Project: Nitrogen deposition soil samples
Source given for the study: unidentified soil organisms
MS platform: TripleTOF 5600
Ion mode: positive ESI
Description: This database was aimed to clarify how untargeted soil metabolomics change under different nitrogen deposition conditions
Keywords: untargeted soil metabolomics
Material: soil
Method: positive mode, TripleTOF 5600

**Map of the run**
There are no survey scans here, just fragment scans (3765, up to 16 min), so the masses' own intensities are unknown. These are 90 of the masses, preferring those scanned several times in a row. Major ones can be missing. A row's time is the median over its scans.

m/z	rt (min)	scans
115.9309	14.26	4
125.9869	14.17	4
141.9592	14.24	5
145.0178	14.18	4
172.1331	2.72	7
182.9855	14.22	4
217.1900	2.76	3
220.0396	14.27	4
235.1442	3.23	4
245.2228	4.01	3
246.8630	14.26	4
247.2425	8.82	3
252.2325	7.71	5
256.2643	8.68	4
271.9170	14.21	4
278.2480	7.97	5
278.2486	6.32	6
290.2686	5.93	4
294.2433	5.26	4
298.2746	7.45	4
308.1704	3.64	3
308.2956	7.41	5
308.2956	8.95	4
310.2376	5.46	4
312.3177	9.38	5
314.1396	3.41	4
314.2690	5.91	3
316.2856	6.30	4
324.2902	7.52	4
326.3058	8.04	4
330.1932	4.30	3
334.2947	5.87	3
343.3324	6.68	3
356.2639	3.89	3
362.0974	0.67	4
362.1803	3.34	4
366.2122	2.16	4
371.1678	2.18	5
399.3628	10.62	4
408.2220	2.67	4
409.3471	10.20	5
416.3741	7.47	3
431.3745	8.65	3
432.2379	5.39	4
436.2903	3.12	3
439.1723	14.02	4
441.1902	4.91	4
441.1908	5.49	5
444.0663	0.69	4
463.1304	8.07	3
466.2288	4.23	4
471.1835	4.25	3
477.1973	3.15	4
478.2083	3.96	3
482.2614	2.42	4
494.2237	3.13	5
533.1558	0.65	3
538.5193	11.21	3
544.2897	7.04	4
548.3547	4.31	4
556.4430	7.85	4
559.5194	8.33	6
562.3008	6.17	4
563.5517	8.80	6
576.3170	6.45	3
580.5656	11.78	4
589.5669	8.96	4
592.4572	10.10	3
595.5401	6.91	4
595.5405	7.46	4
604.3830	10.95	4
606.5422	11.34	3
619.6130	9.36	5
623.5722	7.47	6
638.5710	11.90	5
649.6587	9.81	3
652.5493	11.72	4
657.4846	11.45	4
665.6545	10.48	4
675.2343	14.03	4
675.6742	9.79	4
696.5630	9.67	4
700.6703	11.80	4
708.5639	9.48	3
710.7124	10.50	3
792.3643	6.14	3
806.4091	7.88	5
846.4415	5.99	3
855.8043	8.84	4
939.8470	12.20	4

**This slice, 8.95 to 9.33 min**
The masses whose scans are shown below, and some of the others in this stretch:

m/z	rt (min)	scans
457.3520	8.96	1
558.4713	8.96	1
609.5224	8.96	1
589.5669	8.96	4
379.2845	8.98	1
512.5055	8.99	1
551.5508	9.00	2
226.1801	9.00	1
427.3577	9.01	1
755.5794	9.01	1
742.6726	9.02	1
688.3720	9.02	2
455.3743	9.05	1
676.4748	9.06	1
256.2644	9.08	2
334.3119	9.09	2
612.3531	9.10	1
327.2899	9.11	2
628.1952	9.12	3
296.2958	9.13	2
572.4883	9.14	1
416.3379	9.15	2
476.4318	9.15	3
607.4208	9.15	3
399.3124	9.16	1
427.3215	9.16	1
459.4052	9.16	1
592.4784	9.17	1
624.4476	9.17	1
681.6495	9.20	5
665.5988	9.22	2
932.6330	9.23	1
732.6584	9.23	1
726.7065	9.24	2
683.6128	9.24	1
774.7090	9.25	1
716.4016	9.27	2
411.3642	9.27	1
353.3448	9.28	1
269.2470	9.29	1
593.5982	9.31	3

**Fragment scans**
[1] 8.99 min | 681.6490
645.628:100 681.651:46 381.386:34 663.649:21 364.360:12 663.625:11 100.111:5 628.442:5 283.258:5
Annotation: Likely formula C42H84N2O4 ([M+H]+, ion C42H85N2O4+).
Ranked candidates for C42H84N2O4 [M+H]+:
  CCCCCCC(O)CCCCCCCCCCC(=O)NCCCCCCNC(=O)CCCCCCCCCCC(O)CCCCCC (0.46)
  CCCCCCCCC(O)CCCCCCCCC(=O)NCCCCCCNC(=O)CCCCCCCCC(O)CCCCCCCC (0.05)
  none of these (0.49)
Peaks:
  m/z 681.651 C42H85N2O4+ (precursor)
  m/z 645.628 C42H81N2O2+ (loss of 2 H2O)
  m/z 381.386 C24H49N2O+
  m/z 364.360 C24H46NO+
  m/z 100.111 C6H14N+

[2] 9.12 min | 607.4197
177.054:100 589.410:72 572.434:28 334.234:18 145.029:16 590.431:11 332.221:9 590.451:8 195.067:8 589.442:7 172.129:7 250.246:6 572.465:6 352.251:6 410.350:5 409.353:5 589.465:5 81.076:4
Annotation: Likely formula C35H58O8 ([M+H]+, ion C35H59O8+).
Ranked candidates for C35H58O8 [M+H]+:
  COc1cc(C=CC(=O)OCC(O)COC(=O)CCCCCCCCCCCCCCCCCCCCCO)ccc1O (in silico) (0.13)
  COc1cc(C=CC(=O)OCCCCCCCCCCCCCCCCCCCCCC(=O)OCC(O)CO)ccc1O (in silico) (0.09)
  none of these (0.78)
Peaks:
  m/z 589.410 C35H57O7+ (loss of H2O)
  m/z 195.067 C10H11O4+
  m/z 177.054 C10H9O3+
  m/z 145.029 C9H5O2+

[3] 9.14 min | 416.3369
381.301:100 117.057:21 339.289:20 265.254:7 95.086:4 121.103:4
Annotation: The ion is C23H46NO5+.
Peaks:
  m/z 381.301 C23H41O4+ (loss of H2O + NH3)
  m/z 339.289 C21H39O3+ (loss of C2H7NO2)
  m/z 265.254 C18H33O+
  m/z 121.103 C9H13+
  m/z 95.086 C7H11+

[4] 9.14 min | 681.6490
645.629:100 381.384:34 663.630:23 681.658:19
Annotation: Likely formula C42H84N2O4 ([M+H]+, ion C42H85N2O4+). Likely class: Fatty Acyls.
Ranked candidates for C42H84N2O4 [M+H]+:
  CCCCCCC(O)CCCCCCCCCCC(=O)NCCCCCCNC(=O)CCCCCCCCCCC(O)CCCCCC (0.46)
  CCCCCCCCC(O)CCCCCCCCC(=O)NCCCCCCNC(=O)CCCCCCCCC(O)CCCCCCCC (0.05)
  none of these (0.49)
Peaks:
  m/z 681.658 C42H85N2O4+ (precursor)
  m/z 645.629 C42H81N2O2+ (loss of 2 H2O)
  m/z 381.384 C24H49N2O+

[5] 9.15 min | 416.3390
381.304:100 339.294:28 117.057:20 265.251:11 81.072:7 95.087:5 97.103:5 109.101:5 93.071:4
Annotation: The ion is C23H46NO5+. Likely class: Glycerolipids.
Peaks:
  m/z 381.304 C23H41O4+ (loss of H2O + NH3)
  m/z 265.251 C18H33O+
  m/z 109.101 C8H13+
  m/z 97.103 C7H13+
  m/z 95.087 C7H11+
  m/z 93.071 C7H9+

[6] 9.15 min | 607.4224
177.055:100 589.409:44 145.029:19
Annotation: Likely formula C35H58O8 ([M+H]+, ion C35H59O8+).
Ranked candidates for C35H58O8 [M+H]+:
  COc1cc(C=CC(=O)OCC(O)COC(=O)CCCCCCCCCCCCCCCCCCCCCO)ccc1O (in silico) (0.13)
  COc1cc(C=CC(=O)OCCCCCCCCCCCCCCCCCCCCCC(=O)OCC(O)CO)ccc1O (in silico) (0.09)
  none of these (0.78)
Peaks:
  m/z 589.409 C35H57O7+ (loss of H2O)
  m/z 177.055 C10H9O3+
  m/z 145.029 C9H5O2+

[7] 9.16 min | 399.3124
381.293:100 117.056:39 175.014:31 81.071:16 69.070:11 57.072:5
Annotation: Tentative composition C23H43O5+.

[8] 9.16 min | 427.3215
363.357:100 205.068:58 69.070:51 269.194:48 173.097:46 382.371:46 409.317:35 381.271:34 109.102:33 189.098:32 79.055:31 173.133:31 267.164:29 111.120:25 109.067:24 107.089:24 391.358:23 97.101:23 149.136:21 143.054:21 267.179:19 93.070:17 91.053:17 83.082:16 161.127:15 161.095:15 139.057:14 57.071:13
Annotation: Fragments with one fitting formula: 109.102 C8H13+, 97.101 C7H13+, 79.055 C6H7+, 69.070 C5H9+, 57.071 C4H9+. Formula: undetermined. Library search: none.

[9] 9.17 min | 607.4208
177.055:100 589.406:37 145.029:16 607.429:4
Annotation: Likely formula C35H58O8 ([M+H]+, ion C35H59O8+).
Ranked candidates for C35H58O8 [M+H]+:
  COc1cc(C=CC(=O)OCC(O)COC(=O)CCCCCCCCCCCCCCCCCCCCCO)ccc1O (in silico) (0.13)
  COc1cc(C=CC(=O)OCCCCCCCCCCCCCCCCCCCCCC(=O)OCC(O)CO)ccc1O (in silico) (0.09)
  none of these (0.78)
Peaks:
  m/z 607.429 C35H59O8+ (precursor)
  m/z 589.406 C35H57O7+ (loss of H2O)
  m/z 177.055 C10H9O3+
  m/z 145.029 C9H5O2+

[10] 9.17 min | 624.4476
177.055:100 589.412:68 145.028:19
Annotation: Comes out with scan 2, and together they fit one molecule, C35H58O8, as [M+H]+ there and [M+NH4]+ here. So this ion is probably C35H62NO8+.
Ranked candidates for C35H58O8 [M+NH4]+:
  COc1cc(C=CC(=O)OCC(O)COC(=O)CCCCCCCCCCCCCCCCCCCCCO)ccc1O (in silico) (0.11)
  COc1cc(C=CC(=O)OCCCCCCCCCCCCCCCCCCCCCC(=O)OCC(O)CO)ccc1O (in silico) (0.05)
  none of these (0.84)
Peaks:
  m/z 589.412 C35H57O7+ (loss of H2O + NH3)
  m/z 177.055 C10H9O3+
  m/z 145.028 C9H5O2+

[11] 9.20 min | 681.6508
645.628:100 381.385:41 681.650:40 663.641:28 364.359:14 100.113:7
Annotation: The ion is C42H85N2O4+.
Peaks:
  m/z 681.650 C42H85N2O4+ (precursor)
  m/z 663.641 C42H83N2O3+ (loss of H2O)
  m/z 645.628 C42H81N2O2+ (loss of 2 H2O)
  m/z 381.385 C24H49N2O+
  m/z 364.359 C24H46NO+
  m/z 100.113 C6H14N+

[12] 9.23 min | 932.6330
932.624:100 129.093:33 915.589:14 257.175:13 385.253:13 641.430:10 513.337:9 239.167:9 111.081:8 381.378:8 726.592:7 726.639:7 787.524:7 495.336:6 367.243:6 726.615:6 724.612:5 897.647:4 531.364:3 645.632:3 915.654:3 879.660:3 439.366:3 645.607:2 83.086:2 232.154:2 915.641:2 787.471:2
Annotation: Fragments with one fitting formula: 129.093 C7H13O2+, 83.086 C6H11+. Formula: undetermined. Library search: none.

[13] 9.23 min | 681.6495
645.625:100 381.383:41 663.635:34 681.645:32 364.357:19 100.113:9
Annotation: The ion is C42H85N2O4+.
Peaks:
  m/z 681.645 C42H85N2O4+ (precursor)
  m/z 663.635 C42H83N2O3+ (loss of H2O)
  m/z 645.625 C42H81N2O2+ (loss of 2 H2O)
  m/z 381.383 C24H49N2O+
  m/z 364.357 C24H46NO+
  m/z 100.113 C6H14N+

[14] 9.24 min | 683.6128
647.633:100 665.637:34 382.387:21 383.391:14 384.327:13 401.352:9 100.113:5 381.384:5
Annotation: Tentative composition C44H79N2O3+. This ion alone may not settle the call. Much of the strong signal is not assigned to this ion.

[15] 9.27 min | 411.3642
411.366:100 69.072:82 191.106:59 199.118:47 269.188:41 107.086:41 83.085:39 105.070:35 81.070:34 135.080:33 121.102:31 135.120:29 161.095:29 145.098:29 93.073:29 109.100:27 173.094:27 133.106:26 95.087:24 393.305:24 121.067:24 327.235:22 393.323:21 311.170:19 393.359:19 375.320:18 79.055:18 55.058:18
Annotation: Tentative composition C29H47O+. This scan alone may not settle the call.

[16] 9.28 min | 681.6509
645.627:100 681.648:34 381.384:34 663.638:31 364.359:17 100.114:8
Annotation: The ion is C42H85N2O4+. Likely class: Fatty Acyls.
Peaks:
  m/z 681.648 C42H85N2O4+ (precursor)
  m/z 663.638 C42H83N2O3+ (loss of H2O)
  m/z 645.627 C42H81N2O2+ (loss of 2 H2O)
  m/z 381.384 C24H49N2O+
  m/z 364.359 C24H46NO+
  m/z 100.114 C6H14N+

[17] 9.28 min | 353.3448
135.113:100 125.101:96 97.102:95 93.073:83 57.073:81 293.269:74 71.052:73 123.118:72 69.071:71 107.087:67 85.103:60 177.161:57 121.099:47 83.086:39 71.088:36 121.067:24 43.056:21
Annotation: Fragments with one fitting formula: 123.118 C9H15+, 97.102 C7H13+, 83.086 C6H11+, 69.071 C5H9+, 43.056 C3H7+. Formula: undetermined. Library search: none.

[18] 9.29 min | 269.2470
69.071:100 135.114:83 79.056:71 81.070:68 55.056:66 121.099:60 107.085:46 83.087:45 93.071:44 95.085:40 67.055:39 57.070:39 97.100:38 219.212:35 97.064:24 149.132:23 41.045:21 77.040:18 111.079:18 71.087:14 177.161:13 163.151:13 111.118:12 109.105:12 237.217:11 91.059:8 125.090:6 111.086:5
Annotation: The ion is C17H33O2+. Likely class: Fatty Acyls.
Ranked candidates for C17H34O3 [M+H-H2O]+:
  methyl 7-hydroxyhexadecanoate, CCCCCCCCCC(O)CCCCCC(=O)OC (0.07)
  methyl 10-hydroxyhexadecanoate, CCCCCCC(O)CCCCCCCCC(=O)OC (0.07)
  methyl 8-hydroxyhexadecanoate, CCCCCCCCC(O)CCCCCCC(=O)OC (0.06)
  methyl 6-hydroxyhexadecanoate, CCCCCCCCCCC(O)CCCCC(=O)OC (0.05)
  methyl 9-hydroxyhexadecanoate, CCCCCCCC(O)CCCCCCCC(=O)OC (0.03)
  none of these (0.72)
Peaks:
  m/z 219.212 C16H27+
  m/z 111.118 C8H15+
  m/z 111.079 C7H11O+
  m/z 107.085 C8H11+
  m/z 97.100 C7H13+
  m/z 97.064 C6H9O+
  m/z 95.085 C7H11+
  m/z 93.071 C7H9+
  m/z 83.087 C6H11+
  m/z 81.070 C6H9+
  m/z 79.056 C6H7+
  m/z 77.040 C6H5+
  m/z 71.087 C5H11+
  m/z 69.071 C5H9+
  m/z 67.055 C5H7+
  m/z 57.070 C4H9+
  m/z 55.056 C4H7+

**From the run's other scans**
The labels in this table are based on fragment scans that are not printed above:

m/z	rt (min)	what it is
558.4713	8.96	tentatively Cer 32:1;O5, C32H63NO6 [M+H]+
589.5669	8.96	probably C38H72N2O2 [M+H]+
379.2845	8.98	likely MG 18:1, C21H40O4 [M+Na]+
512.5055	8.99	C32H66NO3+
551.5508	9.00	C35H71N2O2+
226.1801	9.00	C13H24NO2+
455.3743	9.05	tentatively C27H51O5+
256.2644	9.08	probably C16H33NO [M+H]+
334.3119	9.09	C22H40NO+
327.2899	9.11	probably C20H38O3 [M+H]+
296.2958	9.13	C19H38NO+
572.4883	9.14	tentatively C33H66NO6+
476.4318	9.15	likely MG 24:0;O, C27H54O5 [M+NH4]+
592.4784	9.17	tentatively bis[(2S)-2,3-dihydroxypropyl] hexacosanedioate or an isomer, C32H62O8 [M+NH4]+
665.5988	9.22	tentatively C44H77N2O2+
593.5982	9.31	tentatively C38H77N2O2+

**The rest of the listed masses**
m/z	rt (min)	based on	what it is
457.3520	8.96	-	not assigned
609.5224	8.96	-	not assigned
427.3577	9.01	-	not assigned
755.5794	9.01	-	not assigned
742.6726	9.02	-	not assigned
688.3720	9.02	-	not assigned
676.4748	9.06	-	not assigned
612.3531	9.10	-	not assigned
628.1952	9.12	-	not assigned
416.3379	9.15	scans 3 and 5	C23H46NO5+
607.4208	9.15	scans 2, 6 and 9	probably C35H58O8 [M+H]+
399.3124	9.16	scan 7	tentatively C23H43O5+
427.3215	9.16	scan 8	not assigned
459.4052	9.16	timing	probably [M+H]+ of the molecule that gives 476.4318 (likely MG 24:0;O)
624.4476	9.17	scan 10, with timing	probably [M+NH4]+ of the molecule that gives 607.4208 (C35H58O8)
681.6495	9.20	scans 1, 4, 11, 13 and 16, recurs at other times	probably C42H84N2O4 [M+H]+ (perhaps background, or a peak's tail)
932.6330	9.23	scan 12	not assigned
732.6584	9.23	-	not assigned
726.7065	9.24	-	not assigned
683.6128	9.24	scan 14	tentatively C44H79N2O3+ (the spectrum may be mixed)
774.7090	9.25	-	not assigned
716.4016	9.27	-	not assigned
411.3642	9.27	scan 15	tentatively C29H47O+
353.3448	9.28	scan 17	not assigned
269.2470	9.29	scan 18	C17H33O2+

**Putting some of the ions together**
- At 9.15 min, 2 masses probably come from one molecule, likely MG 24:0;O (C27H54O5): 476.4318 [M+NH4]+ and 459.4052 [M+H]+.
- At 9.15 min, 2 masses probably come from one molecule, C35H58O8: 607.4208 [M+H]+ and 624.4476 [M+NH4]+.